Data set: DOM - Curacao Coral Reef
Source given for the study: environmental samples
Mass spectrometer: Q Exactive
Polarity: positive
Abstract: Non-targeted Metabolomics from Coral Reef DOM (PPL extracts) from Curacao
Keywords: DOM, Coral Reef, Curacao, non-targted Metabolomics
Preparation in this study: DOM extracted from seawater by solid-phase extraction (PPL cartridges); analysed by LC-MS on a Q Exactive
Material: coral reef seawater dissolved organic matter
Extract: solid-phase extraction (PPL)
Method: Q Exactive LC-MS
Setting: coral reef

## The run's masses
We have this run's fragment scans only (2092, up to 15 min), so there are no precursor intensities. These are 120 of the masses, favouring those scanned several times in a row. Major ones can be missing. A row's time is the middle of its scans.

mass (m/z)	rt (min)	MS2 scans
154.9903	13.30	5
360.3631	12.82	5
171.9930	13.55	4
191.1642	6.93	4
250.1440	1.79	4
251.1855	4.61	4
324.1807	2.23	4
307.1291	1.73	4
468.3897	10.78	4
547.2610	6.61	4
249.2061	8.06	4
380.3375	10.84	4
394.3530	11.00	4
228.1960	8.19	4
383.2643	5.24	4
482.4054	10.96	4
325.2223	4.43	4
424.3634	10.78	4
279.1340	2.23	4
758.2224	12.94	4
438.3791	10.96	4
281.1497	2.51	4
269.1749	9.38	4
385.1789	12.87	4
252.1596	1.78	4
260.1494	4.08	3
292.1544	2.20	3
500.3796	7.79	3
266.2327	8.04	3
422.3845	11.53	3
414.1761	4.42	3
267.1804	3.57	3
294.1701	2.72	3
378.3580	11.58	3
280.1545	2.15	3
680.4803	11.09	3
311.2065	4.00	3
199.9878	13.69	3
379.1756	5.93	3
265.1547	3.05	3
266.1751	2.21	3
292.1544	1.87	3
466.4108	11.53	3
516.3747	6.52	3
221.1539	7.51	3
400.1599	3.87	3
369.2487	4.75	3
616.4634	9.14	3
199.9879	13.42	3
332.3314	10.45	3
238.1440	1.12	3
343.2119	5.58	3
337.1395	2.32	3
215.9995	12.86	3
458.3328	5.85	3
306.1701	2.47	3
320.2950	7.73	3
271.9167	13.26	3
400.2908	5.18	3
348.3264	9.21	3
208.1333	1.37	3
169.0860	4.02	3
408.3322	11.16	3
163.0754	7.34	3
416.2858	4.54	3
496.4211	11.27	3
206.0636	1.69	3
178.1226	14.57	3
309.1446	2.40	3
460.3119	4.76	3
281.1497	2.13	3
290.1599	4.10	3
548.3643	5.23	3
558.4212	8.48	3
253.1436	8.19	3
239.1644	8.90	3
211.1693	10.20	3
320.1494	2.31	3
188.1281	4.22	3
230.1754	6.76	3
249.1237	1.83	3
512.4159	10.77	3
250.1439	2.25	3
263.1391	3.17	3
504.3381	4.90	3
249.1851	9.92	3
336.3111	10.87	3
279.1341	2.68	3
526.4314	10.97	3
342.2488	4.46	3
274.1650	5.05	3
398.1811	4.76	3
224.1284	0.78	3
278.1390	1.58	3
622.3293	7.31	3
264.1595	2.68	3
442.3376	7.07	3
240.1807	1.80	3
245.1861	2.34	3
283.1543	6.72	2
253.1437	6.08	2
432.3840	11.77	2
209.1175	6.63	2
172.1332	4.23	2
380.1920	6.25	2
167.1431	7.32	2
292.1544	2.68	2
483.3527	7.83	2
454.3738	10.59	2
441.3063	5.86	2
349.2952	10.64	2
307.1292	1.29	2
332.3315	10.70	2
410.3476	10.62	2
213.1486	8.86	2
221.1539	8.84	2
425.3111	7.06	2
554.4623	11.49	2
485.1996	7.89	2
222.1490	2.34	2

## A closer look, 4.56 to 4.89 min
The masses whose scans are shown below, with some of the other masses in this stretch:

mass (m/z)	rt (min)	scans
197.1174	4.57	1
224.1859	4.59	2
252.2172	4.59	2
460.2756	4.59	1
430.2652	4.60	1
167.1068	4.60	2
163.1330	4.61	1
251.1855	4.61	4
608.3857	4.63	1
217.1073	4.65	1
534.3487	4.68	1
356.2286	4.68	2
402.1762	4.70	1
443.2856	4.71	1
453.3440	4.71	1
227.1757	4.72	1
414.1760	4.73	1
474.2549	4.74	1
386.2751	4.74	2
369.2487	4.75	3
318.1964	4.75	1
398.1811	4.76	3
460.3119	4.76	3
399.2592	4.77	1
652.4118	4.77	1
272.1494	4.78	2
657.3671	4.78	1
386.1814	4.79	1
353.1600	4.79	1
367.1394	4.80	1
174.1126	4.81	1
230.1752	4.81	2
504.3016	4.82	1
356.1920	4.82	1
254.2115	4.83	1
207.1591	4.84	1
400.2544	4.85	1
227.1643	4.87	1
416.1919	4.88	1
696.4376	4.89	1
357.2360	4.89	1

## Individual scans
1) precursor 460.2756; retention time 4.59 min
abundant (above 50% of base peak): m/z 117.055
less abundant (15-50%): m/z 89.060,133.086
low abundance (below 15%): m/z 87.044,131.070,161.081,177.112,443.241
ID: [M+NH4]+ of C19H38O11, probably COC(=O)COCCOCCOCCOCCOCCOCCOCCOCCO.
Candidates for C19H38O11 [M+NH4]+, with the chance of each:
COC(=O)COCCOCCOCCOCCOCCOCCOCCOCCO (0.74)
O=C(O)CCOCCOCCOCCOCCOCCOCCOCCOCCO (0.05)
something else (0.21)
Annotated peaks:
177.112 C8H17O4+ (*CCOCCOCCOCCO)
161.081 C7H13O4+
133.086 C6H13O3+ (*CCOCCOCCO)
117.055 C5H9O3+
89.060 C4H9O2+ (*CCOCCO)
87.044 C4H7O2+

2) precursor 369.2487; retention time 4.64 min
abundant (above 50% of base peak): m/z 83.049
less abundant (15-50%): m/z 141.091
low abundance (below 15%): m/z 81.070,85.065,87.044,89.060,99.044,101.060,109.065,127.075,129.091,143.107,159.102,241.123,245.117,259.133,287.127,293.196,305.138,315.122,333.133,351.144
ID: Likely formula C17H36O8 ([M+H]+, ion C17H37O8+).
Annotated peaks:
141.091 C8H13O2+
129.091 C7H13O2+
127.075 C7H11O2+
101.060 C5H9O2+
89.060 C4H9O2+
87.044 C4H7O2+
85.065 C5H9O+
83.049 C5H7O+
81.070 C6H9+

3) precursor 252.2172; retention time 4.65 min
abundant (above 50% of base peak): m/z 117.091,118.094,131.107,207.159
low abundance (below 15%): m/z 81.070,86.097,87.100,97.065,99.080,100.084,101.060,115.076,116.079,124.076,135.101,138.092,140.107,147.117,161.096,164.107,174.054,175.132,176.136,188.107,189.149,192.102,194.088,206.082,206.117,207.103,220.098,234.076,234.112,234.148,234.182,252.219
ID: Likely formula C12H26O4 ([M+NH4]+, ion C12H30NO4+). Likely class: Organooxygen compounds.
Annotated peaks:
252.219 C12H30NO4+ (precursor)
207.159 C10H23O4+ loss of C2H7N
175.132 C9H19O3+
131.107 C7H15O2+
117.091 C6H13O2+
115.076 C6H11O2+
99.080 C6H11O+

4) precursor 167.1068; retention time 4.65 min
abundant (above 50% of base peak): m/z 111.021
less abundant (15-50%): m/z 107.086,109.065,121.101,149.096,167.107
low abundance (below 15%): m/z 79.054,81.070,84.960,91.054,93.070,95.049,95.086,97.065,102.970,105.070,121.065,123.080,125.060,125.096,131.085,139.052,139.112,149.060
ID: The ion is C10H15O2+.

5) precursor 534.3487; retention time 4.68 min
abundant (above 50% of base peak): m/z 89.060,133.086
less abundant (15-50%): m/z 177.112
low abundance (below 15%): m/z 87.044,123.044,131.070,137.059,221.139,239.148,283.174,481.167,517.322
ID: Likely formula C23H48O12 ([M+NH4]+, ion C23H52NO12+). Likely class: Organooxygen compounds.
Annotated peaks:
221.139 C10H21O5+
177.112 C8H17O4+
133.086 C6H13O3+
131.070 C6H11O3+
89.060 C4H9O2+
87.044 C4H7O2+

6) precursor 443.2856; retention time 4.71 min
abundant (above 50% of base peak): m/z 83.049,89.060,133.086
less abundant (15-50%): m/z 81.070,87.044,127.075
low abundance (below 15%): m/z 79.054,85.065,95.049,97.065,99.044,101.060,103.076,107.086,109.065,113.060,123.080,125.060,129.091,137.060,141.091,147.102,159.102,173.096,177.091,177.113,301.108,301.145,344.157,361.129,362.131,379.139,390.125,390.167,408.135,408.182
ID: Best ion formula, uncertain: C20H43O10+.
Annotated peaks:
177.113 C8H17O4+
177.091 C11H13O2+
173.096 C12H13O+
159.102 C8H15O3+
147.102 C7H15O3+
141.091 C8H13O2+
137.060 C8H9O2+
133.086 C6H13O3+
129.091 C7H13O2+
127.075 C7H11O2+
125.060 C7H9O2+
123.080 C8H11O+
113.060 C6H9O2+
109.065 C7H9O+
107.086 C8H11+
103.076 C5H11O2+
101.060 C5H9O2+
99.044 C5H7O2+
97.065 C6H9O+
95.049 C6H7O+
89.060 C4H9O2+
87.044 C4H7O2+
85.065 C5H9O+
83.049 C5H7O+
81.070 C6H9+
79.054 C6H7+

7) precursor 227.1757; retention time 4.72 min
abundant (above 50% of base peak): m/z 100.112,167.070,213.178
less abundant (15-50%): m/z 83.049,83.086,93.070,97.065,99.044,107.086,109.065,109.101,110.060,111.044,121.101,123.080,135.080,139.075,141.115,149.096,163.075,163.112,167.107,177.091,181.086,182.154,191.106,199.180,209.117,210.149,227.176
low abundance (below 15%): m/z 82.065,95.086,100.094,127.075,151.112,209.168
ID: Best ion formula, uncertain: C12H23N2O2+.
Candidates for C12H22N2O2 [M+H]+, with the chance of each:
1,8-diazacyclotetradecane-2,7-dione, O=C1CCCCC(=O)NCCCCCCN1 (0.13)
something else (0.87)
Annotated peaks:
227.176 C12H23N2O2+ (precursor)
210.149 C12H20NO2+ loss of NH3
199.180 C11H23N2O+ loss of CO
182.154 C11H20NO+ loss of CH3NO
167.107 C10H15O2+ loss of C2H8N2
163.112 C11H15O+
151.112 C10H15O+ loss of C2H8N2O
149.096 C10H13O+
139.075 C8H11O2+ loss of C4H12N2
135.080 C9H11O+
127.075 C7H11O2+
123.080 C8H11O+
121.101 C9H13+
111.044 C6H7O2+
110.060 C6H8NO+
109.101 C8H13+
109.065 C7H9O+
107.086 C8H11+
100.112 C6H14N+
99.044 C5H7O2+
97.065 C6H9O+
95.086 C7H11+
93.070 C7H9+
83.086 C6H11+
83.049 C5H7O+
82.065 C5H8N+

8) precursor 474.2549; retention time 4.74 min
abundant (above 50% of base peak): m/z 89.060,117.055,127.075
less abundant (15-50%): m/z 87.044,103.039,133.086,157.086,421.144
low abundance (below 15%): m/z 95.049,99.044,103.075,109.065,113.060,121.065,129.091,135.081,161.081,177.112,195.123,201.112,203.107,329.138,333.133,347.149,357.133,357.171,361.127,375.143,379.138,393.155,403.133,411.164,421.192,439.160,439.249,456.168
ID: [M+NH4]+ of C19H36O12; a weak lead is COC(=O)COCCOCCOCCOCCOCCOCCOCCOCC(=O)O or something close to it. Likely class: Carboxylic acids and derivatives.
Candidates for C19H36O12 [M+NH4]+, with the chance of each:
COC(=O)COCCOCCOCCOCCOCCOCCOCCOCC(=O)O (0.21)
something else (0.79)
Annotated peaks:
203.107 C13H15O2+
201.112 C10H17O4+
195.123 C8H19O5+
177.112 C8H17O4+
161.081 C7H13O4+
157.086 C8H13O3+
135.081 C9H11O+
133.086 C6H13O3+
129.091 C7H13O2+
127.075 C7H11O2+
121.065 C8H9O+
117.055 C5H9O3+
113.060 C6H9O2+
109.065 C7H9O+
103.075 C5H11O2+
103.039 C4H7O3+
99.044 C5H7O2+
95.049 C6H7O+
89.060 C4H9O2+
87.044 C4H7O2+

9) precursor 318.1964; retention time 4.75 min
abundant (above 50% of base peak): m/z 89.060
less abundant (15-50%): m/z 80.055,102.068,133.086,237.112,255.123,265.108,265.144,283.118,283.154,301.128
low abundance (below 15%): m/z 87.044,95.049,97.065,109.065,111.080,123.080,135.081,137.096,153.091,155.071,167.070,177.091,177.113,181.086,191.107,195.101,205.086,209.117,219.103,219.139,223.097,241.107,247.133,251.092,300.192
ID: Low-mass fragments fit 137.096 C9H13O+, 111.080 C7H11O+, 109.065 C7H9O+, 97.065 C6H9O+, 95.049 C6H7O+, 89.060 C4H9O2+, 87.044 C4H7O2+. Often a marker: 89.060 (polyethylene glycol unit); isomers are possible. Formula: undetermined. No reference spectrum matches.

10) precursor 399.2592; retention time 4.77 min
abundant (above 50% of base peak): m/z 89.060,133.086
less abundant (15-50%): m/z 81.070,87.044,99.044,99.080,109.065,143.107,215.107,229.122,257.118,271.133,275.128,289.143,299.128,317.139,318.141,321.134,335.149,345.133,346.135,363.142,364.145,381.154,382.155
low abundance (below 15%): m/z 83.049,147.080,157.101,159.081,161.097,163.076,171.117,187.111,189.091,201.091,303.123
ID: Likely formula C18H38O9 ([M+H]+, ion C18H39O9+). Likely class: Organooxygen compounds.
Annotated peaks:
215.107 C14H15O2+
201.091 C13H13O2+
189.091 C12H13O2+
187.111 C13H15O+
171.117 C13H15+
163.076 C10H11O2+
161.097 C11H13O+
159.081 C11H11O+
157.101 C12H13+
147.080 C10H11O+
143.107 C8H15O2+
133.086 C6H13O3+
109.065 C7H9O+
99.080 C6H11O+
99.044 C5H7O2+
89.060 C4H9O2+
87.044 C4H7O2+
83.049 C5H7O+
81.070 C6H9+

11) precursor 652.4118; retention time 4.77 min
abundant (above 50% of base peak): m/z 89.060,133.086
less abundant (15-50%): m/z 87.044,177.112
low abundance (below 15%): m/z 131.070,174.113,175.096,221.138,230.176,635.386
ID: Tentative: HO-PEG14-OH (C28H58O15, [M+NH4]+), OCCOCCOCCOCCOCCOCCOCCOCCOCCOCCOCCOCCOCCOCCO, or a close isomer.
Annotated peaks:
635.386 C28H59O15+ loss of NH3
221.138 C10H21O5+
177.112 C8H17O4+
175.096 C8H15O4+
133.086 C6H13O3+
131.070 C6H11O3+
89.060 C4H9O2+
87.044 C4H7O2+

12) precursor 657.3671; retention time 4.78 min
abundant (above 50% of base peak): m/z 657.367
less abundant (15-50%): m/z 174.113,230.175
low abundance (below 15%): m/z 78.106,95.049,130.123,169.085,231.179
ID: Elutes with scan 11, and the two masses fit one molecule, C28H58O15, as [M+NH4]+ there and [M+Na]+ here. So this ion is probably C28H58NaO15+.

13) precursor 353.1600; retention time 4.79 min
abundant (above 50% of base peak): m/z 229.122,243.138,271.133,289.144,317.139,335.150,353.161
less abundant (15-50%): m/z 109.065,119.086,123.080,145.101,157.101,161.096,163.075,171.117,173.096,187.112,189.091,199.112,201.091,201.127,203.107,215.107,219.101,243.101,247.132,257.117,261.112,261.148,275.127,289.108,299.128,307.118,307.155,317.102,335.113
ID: Likely formula C18H24O7 ([M+H]+, ion C18H25O7+).
Candidates for C18H24O7 [M+H]+, with the chance of each:
CC(O)C1OC(=O)CC2C1CC1OC(=O)C3(C)C(O)C4OC4C2(C)C13 (in silico) (0.12)
CC1C(=O)OC2CC34C5CC(C(C)(C)C)C3C(O)OC4(C(=O)O5)C21O (0.10)
C=C(C)C1C2OC(=O)C1C1(O)C3OC3C3(CCC(C)(O)O3)C1(C)C2O (0.06)
something else (0.72)
Annotated peaks:
353.161 C18H25O7+ (precursor)
317.139 C18H21O5+ loss of 2 H2O
307.118 C16H19O6+ loss of C2H6O
299.128 C18H19O4+ loss of 3 H2O
289.144 C17H21O4+ loss of CH2O2 + H2O
289.108 C16H17O5+
275.127 C16H19O4+ loss of C2H6O3
271.133 C17H19O3+
261.148 C16H21O3+ loss of C2H4O4
261.112 C15H17O4+ loss of C3H8O3
257.117 C16H17O3+
247.132 C15H19O3+
243.138 C16H19O2+
243.101 C15H15O3+
229.122 C15H17O2+
219.101 C13H15O3+
215.107 C14H15O2+
203.107 C13H15O2+
201.127 C14H17O+
201.091 C13H13O2+
199.112 C14H15O+
189.091 C12H13O2+
187.112 C13H15O+
173.096 C12H13O+
171.117 C13H15+
163.075 C10H11O2+
161.096 C11H13O+
157.101 C12H13+
145.101 C11H13+
123.080 C8H11O+
119.086 C9H11+
109.065 C7H9O+

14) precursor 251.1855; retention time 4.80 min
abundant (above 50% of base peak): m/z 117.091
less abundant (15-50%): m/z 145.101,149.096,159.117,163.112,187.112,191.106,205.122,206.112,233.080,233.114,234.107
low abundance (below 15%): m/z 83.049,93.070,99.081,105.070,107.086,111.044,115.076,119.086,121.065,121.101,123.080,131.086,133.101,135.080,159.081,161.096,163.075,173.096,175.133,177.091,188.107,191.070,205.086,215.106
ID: Likely formula C12H26O5 ([M+H]+, ion C12H27O5+).

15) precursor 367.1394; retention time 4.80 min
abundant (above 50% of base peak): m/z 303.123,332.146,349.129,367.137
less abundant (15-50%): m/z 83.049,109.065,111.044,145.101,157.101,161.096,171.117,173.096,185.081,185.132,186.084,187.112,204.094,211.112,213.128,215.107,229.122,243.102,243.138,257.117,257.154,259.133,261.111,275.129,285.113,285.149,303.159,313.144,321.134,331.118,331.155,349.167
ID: Likely formula C18H22O8 ([M+H]+, ion C18H23O8+).
Annotated peaks:
367.137 C18H23O8+ (precursor)
331.118 C18H19O6+ loss of 2 H2O
303.123 C17H19O5+ loss of CH2O2 + H2O
285.113 C17H17O4+
275.129 C16H19O4+ loss of C2H4O4
259.133 C16H19O3+
257.117 C16H17O3+
243.138 C16H19O2+
243.102 C15H15O3+
229.122 C15H17O2+
215.107 C14H15O2+
213.128 C15H17O+
211.112 C15H15O+
187.112 C13H15O+
185.132 C14H17+
185.081 C9H13O4+
173.096 C12H13O+
171.117 C13H15+
161.096 C11H13O+
157.101 C12H13+
145.101 C11H13+
111.044 C6H7O2+
109.065 C7H9O+
83.049 C5H7O+

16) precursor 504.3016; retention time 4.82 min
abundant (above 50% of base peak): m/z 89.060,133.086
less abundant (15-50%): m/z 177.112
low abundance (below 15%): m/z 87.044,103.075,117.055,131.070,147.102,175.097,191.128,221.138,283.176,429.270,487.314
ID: Likely formula C21H42O12 ([M+NH4]+, ion C21H46NO12+). Likely class: Carboxylic acids and derivatives.
Candidates for C21H42O12 [M+NH4]+, with the chance of each:
O=C(O)CCOCCOCCOCCOCCOCCOCCOCCOCCOCCO (0.15)
COC(=O)COCCOCCOCCOCCOCCOCCOCCOCCOCCO (0.07)
something else (0.78)
Annotated peaks:
177.112 C8H17O4+
147.102 C7H15O3+
133.086 C6H13O3+
117.055 C5H9O3+
103.075 C5H11O2+
89.060 C4H9O2+
87.044 C4H7O2+

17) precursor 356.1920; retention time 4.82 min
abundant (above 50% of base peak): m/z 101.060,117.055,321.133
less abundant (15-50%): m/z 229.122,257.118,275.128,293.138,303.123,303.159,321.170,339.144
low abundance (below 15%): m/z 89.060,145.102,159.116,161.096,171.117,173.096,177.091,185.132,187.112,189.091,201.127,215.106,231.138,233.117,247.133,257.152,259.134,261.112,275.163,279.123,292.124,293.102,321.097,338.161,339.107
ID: [M+NH4]+ of C14H26O9; a weak lead is COC(=O)COCCOCCOCCOCCOCC(=O)OC or something close to it. Much of the strong signal is not assigned to this ion.

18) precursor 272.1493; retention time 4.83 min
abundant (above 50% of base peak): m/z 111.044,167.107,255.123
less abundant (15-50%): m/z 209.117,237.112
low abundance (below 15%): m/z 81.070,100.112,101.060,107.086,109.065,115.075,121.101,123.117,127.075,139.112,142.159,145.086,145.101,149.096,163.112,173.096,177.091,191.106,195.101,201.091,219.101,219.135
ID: The ion is C13H22NO5+.
Annotated peaks:
255.123 C13H19O5+ loss of NH3
237.112 C13H17O4+ loss of H2O + NH3
219.101 C13H15O3+ loss of 2 H2O + NH3
209.117 C12H17O3+ loss of CH5NO2
191.106 C12H15O2+
173.096 C12H13O+
167.107 C10H15O2+
149.096 C10H13O+
139.112 C9H15O+
127.075 C7H11O2+
123.117 C9H15+
121.101 C9H13+
111.044 C6H7O2+
109.065 C7H9O+

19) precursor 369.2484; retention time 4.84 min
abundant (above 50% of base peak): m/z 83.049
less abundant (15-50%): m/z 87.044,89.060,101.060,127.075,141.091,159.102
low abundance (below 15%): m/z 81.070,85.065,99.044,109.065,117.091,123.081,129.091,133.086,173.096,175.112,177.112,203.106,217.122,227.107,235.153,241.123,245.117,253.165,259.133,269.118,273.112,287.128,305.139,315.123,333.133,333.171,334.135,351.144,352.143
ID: Likely formula C17H36O8 ([M+H]+, ion C17H37O8+).
Annotated peaks:
253.165 C11H25O6+
235.153 C11H23O5+
177.112 C8H17O4+
175.112 C12H15O+
173.096 C12H13O+
159.102 C8H15O3+
141.091 C8H13O2+
133.086 C6H13O3+
129.091 C7H13O2+
127.075 C7H11O2+
123.081 C8H11O+
117.091 C6H13O2+
109.065 C7H9O+
101.060 C5H9O2+
99.044 C5H7O2+
89.060 C4H9O2+
87.044 C4H7O2+
85.065 C5H9O+
83.049 C5H7O+
81.070 C6H9+

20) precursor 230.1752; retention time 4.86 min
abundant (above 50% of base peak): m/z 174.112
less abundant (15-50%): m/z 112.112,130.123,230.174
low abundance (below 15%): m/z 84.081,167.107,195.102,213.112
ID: [M+H]+ of C12H23NO3, probably Icaridin, CCC(C)OC(=O)N1CCCCC1CCO. Likely class: Piperidines.
Candidates for C12H23NO3 [M+H]+, with the chance of each:
Icaridin, CCC(C)OC(=O)N1CCCCC1CCO (0.81)
something else (0.19)
Annotated peaks:
230.174 C12H24NO3+ (precursor)
174.112 C8H16NO3+ (*OC(=O)N1CCCCC1CCO)
167.107 C10H15O2+
130.123 C7H16NO+ (*N1CCCCC1CCO)
112.112 C7H14N+

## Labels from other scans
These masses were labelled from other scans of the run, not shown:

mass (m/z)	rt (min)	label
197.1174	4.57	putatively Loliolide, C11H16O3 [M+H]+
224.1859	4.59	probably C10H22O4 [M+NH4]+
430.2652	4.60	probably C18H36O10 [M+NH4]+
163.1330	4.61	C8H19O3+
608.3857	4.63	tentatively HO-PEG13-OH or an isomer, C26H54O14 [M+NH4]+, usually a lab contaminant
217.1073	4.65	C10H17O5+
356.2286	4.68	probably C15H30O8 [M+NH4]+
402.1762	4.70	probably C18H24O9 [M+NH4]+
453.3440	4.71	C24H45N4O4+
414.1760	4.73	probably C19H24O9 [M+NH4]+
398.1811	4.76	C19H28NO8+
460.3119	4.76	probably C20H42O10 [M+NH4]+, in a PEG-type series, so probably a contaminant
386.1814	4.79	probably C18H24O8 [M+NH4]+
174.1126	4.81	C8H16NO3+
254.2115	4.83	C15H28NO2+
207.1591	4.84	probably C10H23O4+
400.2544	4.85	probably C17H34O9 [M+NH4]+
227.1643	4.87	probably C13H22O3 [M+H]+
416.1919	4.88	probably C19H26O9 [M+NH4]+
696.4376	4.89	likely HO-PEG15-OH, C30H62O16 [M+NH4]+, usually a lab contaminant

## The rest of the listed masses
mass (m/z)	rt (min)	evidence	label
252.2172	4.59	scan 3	probably C12H26O4 [M+NH4]+
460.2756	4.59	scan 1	likely COC(=O)COCCOCCOCCOCCOCCOCCOCCOCCO, C19H38O11 [M+NH4]+, usually a lab contaminant
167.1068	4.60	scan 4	probably C10H15O2+
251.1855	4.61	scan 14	probably C12H26O5 [M+H]+
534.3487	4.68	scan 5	probably C23H48O12 [M+NH4]+, in a PEG-type series, so probably a contaminant
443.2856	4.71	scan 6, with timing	probably [M+H]+ of the molecule that gives 460.3119 (C20H42O10), in a PEG-type series, so probably a contaminant
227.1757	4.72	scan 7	tentatively C12H23N2O2+
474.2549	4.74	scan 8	tentatively COC(=O)COCCOCCOCCOCCOCCOCCOCCOCC(=O)O or an isomer, C19H36O12 [M+NH4]+, usually a lab contaminant
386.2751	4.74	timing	probably [M+NH4]+ of the molecule that gives 369.2487 (C17H36O8)
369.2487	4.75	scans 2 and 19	probably C17H36O8 [M+H]+
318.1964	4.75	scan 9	unknown
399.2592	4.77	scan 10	probably C18H38O9 [M+H]+, in a PEG-type series, so probably a contaminant
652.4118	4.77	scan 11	tentatively HO-PEG14-OH or an isomer, C28H58O15 [M+NH4]+, usually a lab contaminant
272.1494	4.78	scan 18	C13H22NO5+
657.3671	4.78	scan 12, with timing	probably [M+Na]+ of the molecule that gives 652.4118 (tentatively HO-PEG14-OH or an isomer), usually a lab contaminant
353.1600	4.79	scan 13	probably C18H24O7 [M+H]+
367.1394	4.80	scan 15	probably C18H22O8 [M+H]+
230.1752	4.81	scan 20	likely Icaridin, C12H23NO3 [M+H]+
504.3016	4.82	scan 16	probably C21H42O12 [M+NH4]+, in a PEG-type series, so probably a contaminant
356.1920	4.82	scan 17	tentatively COC(=O)COCCOCCOCCOCCOCC(=O)OC or an isomer, C14H26O9 [M+NH4]+ (the spectrum may be mixed), usually a lab contaminant
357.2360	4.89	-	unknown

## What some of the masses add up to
- At 4.75 min, 2 masses probably come from one molecule, C17H36O8: 369.2487 [M+H]+ and 386.2751 [M+NH4]+.
- At 4.76 min, 2 masses probably come from one molecule, C20H42O10, in a PEG-type series, so probably a contaminant: 460.3119 [M+NH4]+ and 443.2856 [M+H]+.
- At 4.77 min, 2 masses probably come from one molecule, tentatively HO-PEG14-OH or an isomer (C28H58O15), usually a lab contaminant: 652.4118 [M+NH4]+ and 657.3671 [M+Na]+.